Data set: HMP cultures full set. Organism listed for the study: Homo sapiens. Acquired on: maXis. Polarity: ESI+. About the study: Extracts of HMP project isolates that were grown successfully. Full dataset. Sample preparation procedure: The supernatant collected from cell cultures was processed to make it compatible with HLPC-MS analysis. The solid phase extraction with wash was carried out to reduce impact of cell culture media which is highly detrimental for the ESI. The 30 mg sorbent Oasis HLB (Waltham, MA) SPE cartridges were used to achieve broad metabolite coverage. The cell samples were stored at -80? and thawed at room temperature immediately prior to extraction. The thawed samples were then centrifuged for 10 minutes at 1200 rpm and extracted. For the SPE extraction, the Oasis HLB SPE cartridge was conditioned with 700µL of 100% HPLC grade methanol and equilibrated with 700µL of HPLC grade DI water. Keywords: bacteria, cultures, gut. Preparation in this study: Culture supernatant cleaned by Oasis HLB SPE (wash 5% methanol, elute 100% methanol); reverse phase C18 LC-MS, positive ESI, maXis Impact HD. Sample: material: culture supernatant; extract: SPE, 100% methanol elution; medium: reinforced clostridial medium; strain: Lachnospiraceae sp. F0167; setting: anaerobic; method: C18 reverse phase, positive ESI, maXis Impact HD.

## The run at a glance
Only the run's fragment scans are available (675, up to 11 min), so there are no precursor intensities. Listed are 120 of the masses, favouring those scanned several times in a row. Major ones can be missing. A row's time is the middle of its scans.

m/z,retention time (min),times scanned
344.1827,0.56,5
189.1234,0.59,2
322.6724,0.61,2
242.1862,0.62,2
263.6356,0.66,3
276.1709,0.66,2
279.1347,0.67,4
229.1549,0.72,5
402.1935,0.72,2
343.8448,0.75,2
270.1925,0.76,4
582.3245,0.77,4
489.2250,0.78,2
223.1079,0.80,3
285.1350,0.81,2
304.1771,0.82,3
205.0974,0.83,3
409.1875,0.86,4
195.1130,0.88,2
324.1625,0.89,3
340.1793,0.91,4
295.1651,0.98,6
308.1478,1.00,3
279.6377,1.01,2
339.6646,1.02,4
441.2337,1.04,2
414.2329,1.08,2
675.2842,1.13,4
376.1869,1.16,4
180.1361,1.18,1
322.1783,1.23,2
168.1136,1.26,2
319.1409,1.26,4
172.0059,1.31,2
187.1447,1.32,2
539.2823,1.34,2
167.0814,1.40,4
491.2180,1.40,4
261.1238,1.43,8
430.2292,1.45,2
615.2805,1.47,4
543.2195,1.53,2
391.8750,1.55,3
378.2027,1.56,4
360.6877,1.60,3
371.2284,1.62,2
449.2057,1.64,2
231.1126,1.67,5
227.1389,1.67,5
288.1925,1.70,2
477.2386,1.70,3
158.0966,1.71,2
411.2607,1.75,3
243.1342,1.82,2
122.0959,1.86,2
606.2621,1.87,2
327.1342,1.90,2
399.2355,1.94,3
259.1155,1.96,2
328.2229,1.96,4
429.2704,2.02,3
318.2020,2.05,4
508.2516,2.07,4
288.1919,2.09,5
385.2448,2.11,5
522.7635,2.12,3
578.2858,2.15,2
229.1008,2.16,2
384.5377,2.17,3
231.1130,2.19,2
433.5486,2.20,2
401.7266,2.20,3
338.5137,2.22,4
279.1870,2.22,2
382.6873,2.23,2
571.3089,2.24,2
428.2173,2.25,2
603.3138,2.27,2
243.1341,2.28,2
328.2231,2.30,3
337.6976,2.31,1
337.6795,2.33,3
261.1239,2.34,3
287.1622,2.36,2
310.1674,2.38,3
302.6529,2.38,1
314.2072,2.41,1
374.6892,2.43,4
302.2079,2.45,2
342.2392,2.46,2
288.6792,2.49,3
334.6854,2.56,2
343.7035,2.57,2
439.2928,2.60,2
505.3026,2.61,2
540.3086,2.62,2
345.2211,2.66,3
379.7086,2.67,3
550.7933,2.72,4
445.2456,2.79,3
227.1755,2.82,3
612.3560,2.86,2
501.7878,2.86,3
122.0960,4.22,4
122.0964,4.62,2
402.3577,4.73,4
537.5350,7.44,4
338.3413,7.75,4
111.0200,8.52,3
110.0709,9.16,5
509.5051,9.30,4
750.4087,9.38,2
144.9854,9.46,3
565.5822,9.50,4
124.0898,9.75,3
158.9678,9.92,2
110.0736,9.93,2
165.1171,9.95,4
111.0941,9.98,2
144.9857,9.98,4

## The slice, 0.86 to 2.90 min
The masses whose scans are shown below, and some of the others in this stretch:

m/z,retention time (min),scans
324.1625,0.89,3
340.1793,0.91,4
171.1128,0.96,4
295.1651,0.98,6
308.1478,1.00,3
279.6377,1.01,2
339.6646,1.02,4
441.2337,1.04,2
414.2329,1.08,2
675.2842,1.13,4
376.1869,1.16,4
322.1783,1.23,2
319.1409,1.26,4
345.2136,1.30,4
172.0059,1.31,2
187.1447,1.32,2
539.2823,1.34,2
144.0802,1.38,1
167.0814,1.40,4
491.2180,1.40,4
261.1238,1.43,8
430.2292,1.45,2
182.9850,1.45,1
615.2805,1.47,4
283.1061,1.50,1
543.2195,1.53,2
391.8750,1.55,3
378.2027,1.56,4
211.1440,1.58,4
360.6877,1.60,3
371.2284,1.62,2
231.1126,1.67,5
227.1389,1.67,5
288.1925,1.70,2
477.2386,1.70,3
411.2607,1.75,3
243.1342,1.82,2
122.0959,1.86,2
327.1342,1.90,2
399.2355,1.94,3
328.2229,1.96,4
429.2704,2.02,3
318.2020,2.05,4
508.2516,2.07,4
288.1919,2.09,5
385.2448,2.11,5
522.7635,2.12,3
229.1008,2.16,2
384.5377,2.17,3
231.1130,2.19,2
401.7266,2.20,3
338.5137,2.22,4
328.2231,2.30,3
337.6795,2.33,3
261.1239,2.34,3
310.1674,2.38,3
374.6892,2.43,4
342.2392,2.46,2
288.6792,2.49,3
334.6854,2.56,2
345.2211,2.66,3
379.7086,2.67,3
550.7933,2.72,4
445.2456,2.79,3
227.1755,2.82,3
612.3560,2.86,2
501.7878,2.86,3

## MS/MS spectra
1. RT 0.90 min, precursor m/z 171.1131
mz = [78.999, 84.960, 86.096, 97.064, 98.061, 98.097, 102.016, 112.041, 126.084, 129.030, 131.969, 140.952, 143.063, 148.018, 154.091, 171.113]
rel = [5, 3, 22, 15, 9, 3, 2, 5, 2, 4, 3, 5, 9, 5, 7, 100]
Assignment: Ion C8H15N2O2+, likely [M+H]+ of C8H14N2O2; structure open.
Peak formulas, by exact mass: 86.096 C5H12N+ (loss of C3H3NO2) | 97.064 C6H9O+ (loss of C2H6N2O) | 98.061 C5H8NO+ (loss of C3H7NO) | 98.097 C6H12N+ (loss of C2H3NO2) | 171.113 C8H15N2O2+ (precursor)
Candidates for C8H14N2O2 [M+H]+, with the chance of each: 4% 3-butylpiperazine-2,5-dione, CCCCC1NC(=O)CNC1=O | 3% 1-methyl-6-propylpiperazine-2,5-dione, CCCC1C(=O)NCC(=O)N1C | 3% 3-methyl-3-propan-2-ylpiperazine-2,5-dione, CC(C)C1(C)NC(=O)CNC1=O | 90% none of these

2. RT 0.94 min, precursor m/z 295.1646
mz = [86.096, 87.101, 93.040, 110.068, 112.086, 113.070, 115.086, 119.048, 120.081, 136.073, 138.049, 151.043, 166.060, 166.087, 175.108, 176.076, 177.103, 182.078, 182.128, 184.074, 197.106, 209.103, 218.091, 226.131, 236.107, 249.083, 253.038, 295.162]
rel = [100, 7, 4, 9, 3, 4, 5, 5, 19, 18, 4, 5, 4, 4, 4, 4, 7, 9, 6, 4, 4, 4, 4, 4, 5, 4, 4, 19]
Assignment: Ion C15H23N2O4+, likely [M+H]+ of C15H22N2O4; structure open. Likely class: Carboxylic acids and derivatives.
Peak formulas, by exact mass: 86.096 C5H12N+ | 115.086 C5H11N2O+ | 119.048 C8H7O+ | 120.081 C8H10N+ | 175.108 C7H15N2O3+ | 177.103 C10H13N2O+ | 197.106 C13H13N2+ | 295.162 C15H23N2O4+ (precursor)
Candidates for C15H22N2O4 [M+H]+, with the chance of each: 20% H-Leu-Tyr-OH, CC(C)CC(N)C(=O)NC(Cc1ccc(O)cc1)C(=O)O | 7% Ile-Tyr, CCC(C)C(N)C(=O)NC(Cc1ccc(O)cc1)C(=O)O | 73% none of these

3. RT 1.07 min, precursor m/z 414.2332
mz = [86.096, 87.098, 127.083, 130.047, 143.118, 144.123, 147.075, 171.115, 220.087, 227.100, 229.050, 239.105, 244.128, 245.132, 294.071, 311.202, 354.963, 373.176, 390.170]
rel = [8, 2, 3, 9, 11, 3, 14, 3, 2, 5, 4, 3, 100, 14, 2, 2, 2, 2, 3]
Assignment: Ion C18H32N5O6+, likely [M+H]+ of C18H31N5O6; structure open. Likely class: Polypeptides.
Peak formulas, by exact mass: 86.096 C5H12N+ | 143.118 C7H15N2O+ | 147.075 C5H11N2O3+ | 244.128 C10H18N3O4+
Candidates for C18H31N5O6 [M+H]+, with the chance of each: 11% CCC(C)C(NC(=O)CN)C(=O)N1CCCC1C(=O)NC(CCC(N)=O)C(=O)O (in silico) | 5% CC(C)CC(NC(=O)CN)C(=O)N1CCCC1C(=O)NC(CCC(N)=O)C(=O)O (in silico) | 84% none of these

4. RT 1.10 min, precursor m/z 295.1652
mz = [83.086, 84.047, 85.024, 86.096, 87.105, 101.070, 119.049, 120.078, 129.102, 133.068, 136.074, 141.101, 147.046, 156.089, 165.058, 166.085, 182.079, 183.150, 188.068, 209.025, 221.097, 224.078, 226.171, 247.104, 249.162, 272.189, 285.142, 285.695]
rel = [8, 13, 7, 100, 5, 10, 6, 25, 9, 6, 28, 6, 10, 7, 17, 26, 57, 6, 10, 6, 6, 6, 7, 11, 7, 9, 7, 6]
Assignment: Ion C15H23N2O4+, likely [M+H]+ of C15H22N2O4; structure open. Likely class: Carboxylic acids and derivatives.
Peak formulas, by exact mass: 83.086 C6H11+ | 86.096 C5H12N+ | 101.070 C4H9N2O+ | 119.049 C8H7O+ | 129.102 C6H13N2O+ | 136.074 C8H10NO+ | 141.101 C7H13N2O+ | 166.085 C9H12NO2+ | 183.150 C10H19N2O+
Candidates for C15H22N2O4 [M+H]+, with the chance of each: 20% H-Leu-Tyr-OH, CC(C)CC(N)C(=O)NC(Cc1ccc(O)cc1)C(=O)O | 5% Ile-Tyr, CCC(C)C(N)C(=O)NC(Cc1ccc(O)cc1)C(=O)O | 3% 2-(2-aminohexanoylamino)-3-(4-hydroxyphenyl)propanoic acid, CCCCC(N)C(=O)NC(Cc1ccc(O)cc1)C(=O)O (in silico) | 72% none of these

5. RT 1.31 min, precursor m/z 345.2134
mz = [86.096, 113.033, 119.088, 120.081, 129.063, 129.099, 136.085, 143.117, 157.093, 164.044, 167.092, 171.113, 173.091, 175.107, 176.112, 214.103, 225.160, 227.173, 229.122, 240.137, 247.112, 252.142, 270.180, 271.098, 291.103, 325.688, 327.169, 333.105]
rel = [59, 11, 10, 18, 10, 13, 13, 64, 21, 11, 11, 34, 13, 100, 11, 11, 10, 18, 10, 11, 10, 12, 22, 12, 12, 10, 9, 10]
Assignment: Ion formula probably C15H29N4O5+. A better scan would help confirm this.
Peak formulas, by exact mass: 86.096 C5H12N+ | 113.033 C4H5N2O2+ | 120.081 C8H10N+ | 136.085 C7H10N3+ | 143.117 C7H15N2O+ | 164.044 C7H6N3O2+ | 171.113 C8H15N2O2+ | 173.091 C7H13N2O3+ | 175.107 C7H15N2O3+ | 225.160 C12H21N2O2+ | 227.173 C12H23N2O2+ | 229.122 C13H15N3O+• | 240.137 C14H16N4+• | 270.180 C13H24N3O3+ (loss of C2H5NO2)

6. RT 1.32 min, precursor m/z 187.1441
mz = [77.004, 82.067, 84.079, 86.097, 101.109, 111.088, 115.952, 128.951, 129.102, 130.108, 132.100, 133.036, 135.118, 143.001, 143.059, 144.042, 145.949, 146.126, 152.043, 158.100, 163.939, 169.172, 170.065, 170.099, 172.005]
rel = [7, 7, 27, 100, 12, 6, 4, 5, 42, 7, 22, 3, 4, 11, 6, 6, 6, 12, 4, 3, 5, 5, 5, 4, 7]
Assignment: Ion C9H19N2O2+, likely [M+H]+ of C9H18N2O2; structure open. A better scan would help confirm this.
Peak formulas, by exact mass: 84.079 C5H10N+ | 86.097 C5H12N+ | 129.102 C6H13N2O+ (loss of C3H6O) | 132.100 C6H14NO2+ (loss of C3H5N)

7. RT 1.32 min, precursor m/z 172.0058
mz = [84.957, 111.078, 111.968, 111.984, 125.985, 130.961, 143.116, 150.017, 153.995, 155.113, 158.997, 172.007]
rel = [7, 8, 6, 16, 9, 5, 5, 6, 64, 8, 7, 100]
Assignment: Ion C6H6NO3S+, likely [M+H]+ of C6H5NO3S; structure open. A better scan would help confirm this.
Peak formulas, by exact mass: 111.984 C4H2NOS+ (loss of C2H4O2) | 153.995 C6H4NO2S+ (loss of H2O) | 158.997 C5H5NO3S+• | 172.007 C6H6NO3S+ (precursor)
Candidates for C6H5NO3S [M+H]+, with the chance of each: 40% 2-acetyl-1,3-thiazole-4-carboxylic acid, CC(=O)c1nc(C(=O)O)cs1 | 60% none of these

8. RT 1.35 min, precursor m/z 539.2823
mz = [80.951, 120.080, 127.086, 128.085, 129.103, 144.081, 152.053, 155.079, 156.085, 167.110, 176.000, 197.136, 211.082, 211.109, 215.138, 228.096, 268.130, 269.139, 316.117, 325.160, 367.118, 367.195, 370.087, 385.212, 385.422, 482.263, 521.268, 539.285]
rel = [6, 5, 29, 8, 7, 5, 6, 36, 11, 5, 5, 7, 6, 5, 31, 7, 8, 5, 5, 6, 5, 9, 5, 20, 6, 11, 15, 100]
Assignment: Ion C24H39N6O8+, likely [M+H]+ of C24H38N6O8; structure open. Likely class: Polypeptides. A better scan would help confirm this.
Peak formulas, by exact mass: 120.080 C8H10N+ | 127.086 C6H11N2O+ | 129.103 C6H13N2O+ | 144.081 C10H10N+ | 155.079 C5H9N5O+• | 211.109 C13H13N3+• | 215.138 C10H19N2O3+ | 268.130 C12H18N3O4+ | 316.117 C17H18NO5+ | 370.087 C12H14N6O8+• | 385.212 C22H29N2O4+ | 482.263 C22H36N5O7+ (loss of C2H3NO) | 521.268 C24H37N6O7+ (loss of H2O) | 539.285 C24H39N6O8+ (precursor)
Candidates for C24H38N6O8 [M+H]+, with the chance of each: 19% CC(C)C(NC(=O)C1CCCN1C(=O)CNC(=O)C1CC(O)CN1C(=O)C1CCCN1C(=O)CN)C(=O)O (in silico) | 81% none of these

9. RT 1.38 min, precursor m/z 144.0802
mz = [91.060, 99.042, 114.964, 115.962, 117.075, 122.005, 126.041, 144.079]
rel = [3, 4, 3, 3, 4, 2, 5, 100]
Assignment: Ion formula probably C10H10N+. A better scan would help confirm this.

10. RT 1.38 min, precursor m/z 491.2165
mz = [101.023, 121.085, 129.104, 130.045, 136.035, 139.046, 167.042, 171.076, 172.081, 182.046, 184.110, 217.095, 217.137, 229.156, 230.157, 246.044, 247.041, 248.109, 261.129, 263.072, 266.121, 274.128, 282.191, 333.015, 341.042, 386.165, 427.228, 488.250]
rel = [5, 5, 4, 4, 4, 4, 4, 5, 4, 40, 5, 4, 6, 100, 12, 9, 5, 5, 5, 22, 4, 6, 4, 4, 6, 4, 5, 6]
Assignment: Ion C20H35N4O8S+, likely [M+H]+ of C20H34N4O8S; structure open. A better scan would help confirm this.
Peak formulas, by exact mass: 101.023 C4H5O3+ | 121.085 C5H13O3+ | 171.076 C7H11N2O3+ | 217.095 C12H13N2O2+ | 217.137 C10H21N2OS+ | 229.156 C11H21N2O3+ | 247.041 C13H11O3S+ | 248.109 C14H18NOS+ | 261.129 C16H21OS+ | 274.128 C12H20NO6+ | 282.191 C12H28NO6+ | 386.165 C18H28NO6S+

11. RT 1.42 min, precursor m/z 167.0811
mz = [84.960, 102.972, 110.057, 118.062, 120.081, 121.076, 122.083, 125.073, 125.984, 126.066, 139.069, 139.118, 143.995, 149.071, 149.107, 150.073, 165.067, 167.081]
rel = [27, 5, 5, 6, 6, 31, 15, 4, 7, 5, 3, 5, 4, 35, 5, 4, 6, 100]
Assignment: Ion C8H11N2O2+, likely [M+H]+ of C8H10N2O2; structure open.

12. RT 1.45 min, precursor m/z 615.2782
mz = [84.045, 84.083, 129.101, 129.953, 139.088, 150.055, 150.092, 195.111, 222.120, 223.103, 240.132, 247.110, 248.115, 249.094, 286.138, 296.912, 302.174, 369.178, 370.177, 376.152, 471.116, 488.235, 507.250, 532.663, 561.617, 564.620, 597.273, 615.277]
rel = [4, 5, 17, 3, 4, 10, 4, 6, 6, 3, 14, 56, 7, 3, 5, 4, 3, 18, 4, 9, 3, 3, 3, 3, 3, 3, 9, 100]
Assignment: Ion C26H43N6O9S+, likely [M+H]+ of C26H42N6O9S; structure open. Likely class: Polypeptides. A better scan would help confirm this.
Peak formulas, by exact mass: 129.101 C6H13N2O+ | 150.055 C8H8NO2+ | 222.120 C6H16N5O4+ | 223.103 C6H15N4O5+ | 302.174 C18H24NO3+ | 471.116 C18H23N4O9S+ | 615.277 C26H43N6O9S+ (precursor)

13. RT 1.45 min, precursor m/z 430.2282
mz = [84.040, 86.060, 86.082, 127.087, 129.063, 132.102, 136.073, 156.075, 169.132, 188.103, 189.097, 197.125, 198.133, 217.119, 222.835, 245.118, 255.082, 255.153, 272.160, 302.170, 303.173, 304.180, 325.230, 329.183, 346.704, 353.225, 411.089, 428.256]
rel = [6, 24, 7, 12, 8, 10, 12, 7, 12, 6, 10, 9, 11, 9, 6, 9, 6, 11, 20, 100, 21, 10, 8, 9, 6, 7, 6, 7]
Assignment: Ion C18H32N5O7+, likely [M+H]+ of C18H31N5O7; structure open. Likely class: Carboxylic acids and derivatives. A better scan would help confirm this.
Peak formulas, by exact mass: 86.060 C4H8NO+ | 127.087 C6H11N2O+ | 132.102 C6H14NO2+ | 188.103 C7H14N3O3+ | 189.097 C6H13N4O3+ | 197.125 C5H17N4O4+ | 198.133 C8H16N5O+ | 217.119 C9H17N2O4+ | 245.118 C15H17O3+ | 272.160 C12H22N3O4+ | 302.170 C13H24N3O5+

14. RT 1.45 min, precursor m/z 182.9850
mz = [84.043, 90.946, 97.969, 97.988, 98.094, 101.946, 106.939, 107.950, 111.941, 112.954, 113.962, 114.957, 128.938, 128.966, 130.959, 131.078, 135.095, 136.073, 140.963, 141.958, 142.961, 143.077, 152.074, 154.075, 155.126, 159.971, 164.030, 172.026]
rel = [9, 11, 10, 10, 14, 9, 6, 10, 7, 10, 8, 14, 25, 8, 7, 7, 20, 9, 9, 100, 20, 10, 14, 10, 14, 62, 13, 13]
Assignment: Likely inorganic or metal-containing ion. A better scan would help confirm this.

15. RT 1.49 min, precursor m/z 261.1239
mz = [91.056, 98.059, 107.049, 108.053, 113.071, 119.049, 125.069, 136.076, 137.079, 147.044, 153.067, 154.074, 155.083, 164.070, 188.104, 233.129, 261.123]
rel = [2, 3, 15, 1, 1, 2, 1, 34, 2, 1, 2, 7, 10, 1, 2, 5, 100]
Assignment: Formula C14H16N2O3, ion [M+H]+. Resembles cyclo(tyrosyl-prolyl) (O=C1C(Cc2ccc(O)cc2)N=C(O)C2CCCN12) but not peak for peak; possibly an isomer. (Carboxylic acids and derivatives).
Peak formulas, by exact mass: 98.059 C5H8NO+ | 107.049 C7H7O+ | 113.071 C5H9N2O+ | 119.049 C8H7O+ | 125.069 C6H9N2O+ | 136.076 C8H10NO+ | 147.044 C9H7O2+ | 154.074 C7H10N2O2+• | 233.129 C13H17N2O2+ (loss of CO) | 261.123 C14H17N2O3+ (precursor)

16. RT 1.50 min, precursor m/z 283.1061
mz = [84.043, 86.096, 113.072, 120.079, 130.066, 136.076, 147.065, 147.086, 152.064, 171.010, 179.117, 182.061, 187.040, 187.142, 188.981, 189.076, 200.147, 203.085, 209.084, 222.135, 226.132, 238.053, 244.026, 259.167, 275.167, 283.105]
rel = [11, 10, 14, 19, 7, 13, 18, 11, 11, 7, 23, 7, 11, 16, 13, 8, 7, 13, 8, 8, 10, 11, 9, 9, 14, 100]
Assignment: Elutes with scan 15, and together they fit one molecule, C14H16N2O3, as [M+H]+ there and [M+Na]+ here. The ion is then C14H16N2NaO3+.

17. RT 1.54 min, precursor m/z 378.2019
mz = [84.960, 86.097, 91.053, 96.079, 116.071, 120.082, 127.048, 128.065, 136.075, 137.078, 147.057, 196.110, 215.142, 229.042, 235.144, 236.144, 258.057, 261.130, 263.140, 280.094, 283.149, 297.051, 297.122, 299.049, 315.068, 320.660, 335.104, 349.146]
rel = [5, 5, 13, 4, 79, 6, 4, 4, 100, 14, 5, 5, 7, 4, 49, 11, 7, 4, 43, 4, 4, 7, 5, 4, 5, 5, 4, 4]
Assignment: [M+H]+ of C19H27N3O5; probably Tyr-Val-Pro, CC(C)C(NC(=O)C(N)Cc1ccc(O)cc1)C(=O)N1CCCC1C(=O)O or a near isomer. Likely class: Carboxylic acids and derivatives.
Peak formulas, by exact mass: 86.097 C5H12N+ | 91.053 C7H7+ | 116.071 C5H10NO2+ | 136.075 C8H10NO+ | 215.142 C15H19O+ | 235.144 C13H19N2O2+ | 236.144 C17H18N+ | 263.140 C14H19N2O3+ | 297.122 C17H17N2O3+

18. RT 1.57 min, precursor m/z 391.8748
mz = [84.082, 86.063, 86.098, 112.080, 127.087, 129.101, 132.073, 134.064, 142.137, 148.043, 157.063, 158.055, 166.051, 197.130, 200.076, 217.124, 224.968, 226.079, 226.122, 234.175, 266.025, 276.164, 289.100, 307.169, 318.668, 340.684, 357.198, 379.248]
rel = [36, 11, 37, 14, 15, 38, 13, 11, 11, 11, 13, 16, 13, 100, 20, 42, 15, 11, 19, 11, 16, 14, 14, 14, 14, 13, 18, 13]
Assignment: By mass alone: 127.087 C6H11N2O+, 84.082 C5H10N+. No confident formula. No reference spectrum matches.

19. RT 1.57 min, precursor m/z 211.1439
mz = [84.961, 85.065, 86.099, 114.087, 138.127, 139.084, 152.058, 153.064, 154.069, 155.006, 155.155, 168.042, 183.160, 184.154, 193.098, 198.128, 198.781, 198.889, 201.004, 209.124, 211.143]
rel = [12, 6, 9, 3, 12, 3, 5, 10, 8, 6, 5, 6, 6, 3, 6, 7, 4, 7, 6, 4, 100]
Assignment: Tentatively Cyclo(proline-leucine), CC(C)CC1NC(=O)C2CCCN2C1=O or a related isomer (C11H18N2O2, [M+H]+).

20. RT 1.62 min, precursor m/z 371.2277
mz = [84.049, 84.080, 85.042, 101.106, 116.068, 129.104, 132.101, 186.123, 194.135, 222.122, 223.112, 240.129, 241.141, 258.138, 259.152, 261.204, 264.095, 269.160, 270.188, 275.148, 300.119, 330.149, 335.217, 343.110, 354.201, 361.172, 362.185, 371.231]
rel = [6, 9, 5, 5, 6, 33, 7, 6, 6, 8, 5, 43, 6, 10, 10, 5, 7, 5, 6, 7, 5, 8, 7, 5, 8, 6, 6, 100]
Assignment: Ion formula probably C17H31N4O5+. A better scan would help confirm this.

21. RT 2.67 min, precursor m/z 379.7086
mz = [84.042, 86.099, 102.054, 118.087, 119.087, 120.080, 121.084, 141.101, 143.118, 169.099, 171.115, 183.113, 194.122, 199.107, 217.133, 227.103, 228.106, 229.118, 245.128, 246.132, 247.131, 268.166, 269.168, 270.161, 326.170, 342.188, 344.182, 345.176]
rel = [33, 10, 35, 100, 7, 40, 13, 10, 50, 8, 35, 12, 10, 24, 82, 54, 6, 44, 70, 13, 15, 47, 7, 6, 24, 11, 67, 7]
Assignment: By mass alone: 118.087 C5H12NO2+, 102.054 C4H8NO2+. No confident formula. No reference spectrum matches.

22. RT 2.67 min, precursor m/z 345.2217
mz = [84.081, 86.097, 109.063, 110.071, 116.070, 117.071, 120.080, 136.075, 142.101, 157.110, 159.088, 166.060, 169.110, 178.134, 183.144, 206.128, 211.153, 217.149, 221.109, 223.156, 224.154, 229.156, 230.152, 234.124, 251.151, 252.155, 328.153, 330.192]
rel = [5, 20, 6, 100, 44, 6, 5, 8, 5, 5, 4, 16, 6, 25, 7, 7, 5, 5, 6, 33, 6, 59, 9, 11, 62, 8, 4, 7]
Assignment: By mass alone: 120.080 C8H10N+, 116.070 C5H10NO2+, 86.097 C5H12N+. No confident formula. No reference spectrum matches.

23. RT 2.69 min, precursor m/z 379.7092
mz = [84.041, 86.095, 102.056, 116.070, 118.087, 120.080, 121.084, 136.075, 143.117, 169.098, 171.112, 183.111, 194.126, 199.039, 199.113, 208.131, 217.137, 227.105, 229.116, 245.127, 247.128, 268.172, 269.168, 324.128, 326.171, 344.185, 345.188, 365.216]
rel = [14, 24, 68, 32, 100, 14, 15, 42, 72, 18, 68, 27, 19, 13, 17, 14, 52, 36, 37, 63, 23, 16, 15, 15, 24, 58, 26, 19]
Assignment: By mass alone: 120.080 C8H10N+, 118.087 C5H12NO2+, 116.070 C5H10NO2+, 86.095 C5H12N+. No confident formula. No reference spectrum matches.

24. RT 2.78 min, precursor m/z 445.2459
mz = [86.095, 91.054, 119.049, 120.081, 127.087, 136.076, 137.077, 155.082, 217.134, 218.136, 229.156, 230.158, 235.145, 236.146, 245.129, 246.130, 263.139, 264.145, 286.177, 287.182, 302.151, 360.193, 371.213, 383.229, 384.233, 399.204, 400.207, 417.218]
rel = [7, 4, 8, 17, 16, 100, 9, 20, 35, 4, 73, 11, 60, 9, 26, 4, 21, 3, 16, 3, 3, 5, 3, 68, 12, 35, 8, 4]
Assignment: Losses from the precursor: C2H6O to 399.204. By mass alone: 127.087 C6H11N2O+, 120.081 C8H10N+, 86.095 C5H12N+. No confident formula. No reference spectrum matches.

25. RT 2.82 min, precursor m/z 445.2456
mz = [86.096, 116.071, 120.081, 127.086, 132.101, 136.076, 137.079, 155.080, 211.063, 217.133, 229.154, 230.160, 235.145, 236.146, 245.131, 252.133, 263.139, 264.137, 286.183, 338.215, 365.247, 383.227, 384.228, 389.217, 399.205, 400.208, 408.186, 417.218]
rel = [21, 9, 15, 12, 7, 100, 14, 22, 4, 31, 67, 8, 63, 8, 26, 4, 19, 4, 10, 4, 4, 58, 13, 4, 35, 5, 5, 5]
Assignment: Losses from the precursor: C2H6O to 399.205. By mass alone: 136.076 C8H10NO+, 120.081 C8H10N+, 116.071 C5H10NO2+, 86.096 C5H12N+. No confident formula. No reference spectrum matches.

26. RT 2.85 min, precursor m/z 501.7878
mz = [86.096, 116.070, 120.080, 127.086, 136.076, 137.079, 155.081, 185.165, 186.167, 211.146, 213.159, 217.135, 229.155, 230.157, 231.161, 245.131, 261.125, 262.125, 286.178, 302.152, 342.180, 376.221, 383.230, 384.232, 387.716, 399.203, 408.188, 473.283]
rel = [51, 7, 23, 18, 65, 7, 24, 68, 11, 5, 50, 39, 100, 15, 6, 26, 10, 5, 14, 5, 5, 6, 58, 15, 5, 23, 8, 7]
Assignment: By mass alone: 136.076 C8H10NO+, 116.070 C5H10NO2+, 86.096 C5H12N+. No confident formula. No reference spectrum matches.

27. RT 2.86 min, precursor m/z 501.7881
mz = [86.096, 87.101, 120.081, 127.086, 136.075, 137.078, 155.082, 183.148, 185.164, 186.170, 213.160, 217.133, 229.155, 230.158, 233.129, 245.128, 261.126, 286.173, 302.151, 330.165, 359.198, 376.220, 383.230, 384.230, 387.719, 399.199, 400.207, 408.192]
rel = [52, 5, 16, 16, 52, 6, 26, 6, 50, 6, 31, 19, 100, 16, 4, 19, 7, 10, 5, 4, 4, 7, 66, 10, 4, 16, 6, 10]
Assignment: By mass alone: 120.081 C8H10N+, 86.096 C5H12N+. No confident formula. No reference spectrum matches.

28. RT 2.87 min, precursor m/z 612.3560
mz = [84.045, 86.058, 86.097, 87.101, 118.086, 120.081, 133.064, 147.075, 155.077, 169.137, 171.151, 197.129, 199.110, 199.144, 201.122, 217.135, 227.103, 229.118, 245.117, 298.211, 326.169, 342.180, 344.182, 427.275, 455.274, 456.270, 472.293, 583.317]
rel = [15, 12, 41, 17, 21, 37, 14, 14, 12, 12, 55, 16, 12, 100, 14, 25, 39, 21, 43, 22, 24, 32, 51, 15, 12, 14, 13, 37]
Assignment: By mass alone: 147.075 C5H11N2O3+, 120.081 C8H10N+, 118.086 C5H12NO2+, 86.097 C5H12N+, 84.045 C4H6NO+. No confident formula. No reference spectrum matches.

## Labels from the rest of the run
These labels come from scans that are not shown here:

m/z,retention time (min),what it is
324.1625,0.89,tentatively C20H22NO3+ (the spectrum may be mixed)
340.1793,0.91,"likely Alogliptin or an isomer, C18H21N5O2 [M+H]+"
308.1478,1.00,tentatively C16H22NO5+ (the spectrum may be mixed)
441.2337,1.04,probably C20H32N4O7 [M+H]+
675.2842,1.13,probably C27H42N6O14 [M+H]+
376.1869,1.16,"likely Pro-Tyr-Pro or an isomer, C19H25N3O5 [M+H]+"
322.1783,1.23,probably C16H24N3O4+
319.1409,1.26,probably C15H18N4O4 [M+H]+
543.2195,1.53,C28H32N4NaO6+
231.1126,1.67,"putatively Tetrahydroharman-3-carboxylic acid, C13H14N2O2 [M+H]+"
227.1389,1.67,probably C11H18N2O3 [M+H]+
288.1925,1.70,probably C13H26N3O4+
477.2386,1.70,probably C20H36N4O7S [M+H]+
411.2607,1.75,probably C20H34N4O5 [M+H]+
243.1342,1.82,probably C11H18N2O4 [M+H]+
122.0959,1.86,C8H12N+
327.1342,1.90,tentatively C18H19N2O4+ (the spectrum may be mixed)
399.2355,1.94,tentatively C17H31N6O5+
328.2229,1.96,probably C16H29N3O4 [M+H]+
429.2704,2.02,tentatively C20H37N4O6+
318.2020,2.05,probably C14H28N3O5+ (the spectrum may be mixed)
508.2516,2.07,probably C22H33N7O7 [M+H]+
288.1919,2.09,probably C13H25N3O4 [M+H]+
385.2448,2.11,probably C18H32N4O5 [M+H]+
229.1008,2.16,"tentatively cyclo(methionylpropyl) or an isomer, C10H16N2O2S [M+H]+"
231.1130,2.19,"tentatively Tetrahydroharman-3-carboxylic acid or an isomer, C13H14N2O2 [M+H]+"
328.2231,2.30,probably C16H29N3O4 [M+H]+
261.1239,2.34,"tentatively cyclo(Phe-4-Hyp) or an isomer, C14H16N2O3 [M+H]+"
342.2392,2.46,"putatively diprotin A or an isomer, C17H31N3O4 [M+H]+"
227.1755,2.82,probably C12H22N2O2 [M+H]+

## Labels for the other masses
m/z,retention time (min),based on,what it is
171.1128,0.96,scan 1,probably C8H14N2O2 [M+H]+
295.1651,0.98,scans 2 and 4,probably C15H22N2O4 [M+H]+
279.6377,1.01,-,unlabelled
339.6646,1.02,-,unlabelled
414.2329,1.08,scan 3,probably C18H31N5O6 [M+H]+
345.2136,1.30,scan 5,tentatively C15H29N4O5+
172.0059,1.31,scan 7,probably C6H5NO3S [M+H]+
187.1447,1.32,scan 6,probably C9H18N2O2 [M+H]+
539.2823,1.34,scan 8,probably C24H38N6O8 [M+H]+
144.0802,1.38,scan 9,tentatively C10H10N+
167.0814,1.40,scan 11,probably C8H10N2O2 [M+H]+
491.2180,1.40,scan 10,probably C20H34N4O8S [M+H]+
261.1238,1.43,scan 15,"tentatively cyclo(tyrosyl-prolyl) or an isomer, C14H16N2O3 [M+H]+"
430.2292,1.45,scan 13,probably C18H31N5O7 [M+H]+
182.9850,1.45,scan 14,probably an inorganic or metal-containing ion
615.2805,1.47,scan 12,probably C26H42N6O9S [M+H]+
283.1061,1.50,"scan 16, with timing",probably [M+Na]+ of the molecule that gives 261.1238 (tentatively cyclo(tyrosyl-prolyl) or an isomer)
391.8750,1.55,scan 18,unlabelled
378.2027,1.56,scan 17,"likely Tyr-Val-Pro or an isomer, C19H27N3O5 [M+H]+"
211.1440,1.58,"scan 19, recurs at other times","tentatively Cyclo(proline-leucine) or an isomer, C11H18N2O2 [M+H]+ (perhaps background, or a peak's tail)"
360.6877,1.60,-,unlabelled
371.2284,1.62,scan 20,tentatively C17H31N4O5+
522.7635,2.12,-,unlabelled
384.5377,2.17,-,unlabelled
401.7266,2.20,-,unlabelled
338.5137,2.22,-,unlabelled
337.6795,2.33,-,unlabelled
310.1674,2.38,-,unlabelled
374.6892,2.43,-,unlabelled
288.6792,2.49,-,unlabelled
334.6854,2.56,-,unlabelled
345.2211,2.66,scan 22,unlabelled
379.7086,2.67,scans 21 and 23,unlabelled
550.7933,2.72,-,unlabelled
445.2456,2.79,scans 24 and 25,unlabelled
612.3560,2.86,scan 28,unlabelled
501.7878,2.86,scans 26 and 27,unlabelled

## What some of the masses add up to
- At 1.43 min, 2 masses probably come from one molecule, tentatively cyclo(tyrosyl-prolyl) or an isomer (C14H16N2O3): 261.1238 [M+H]+ and 283.1061 [M+Na]+.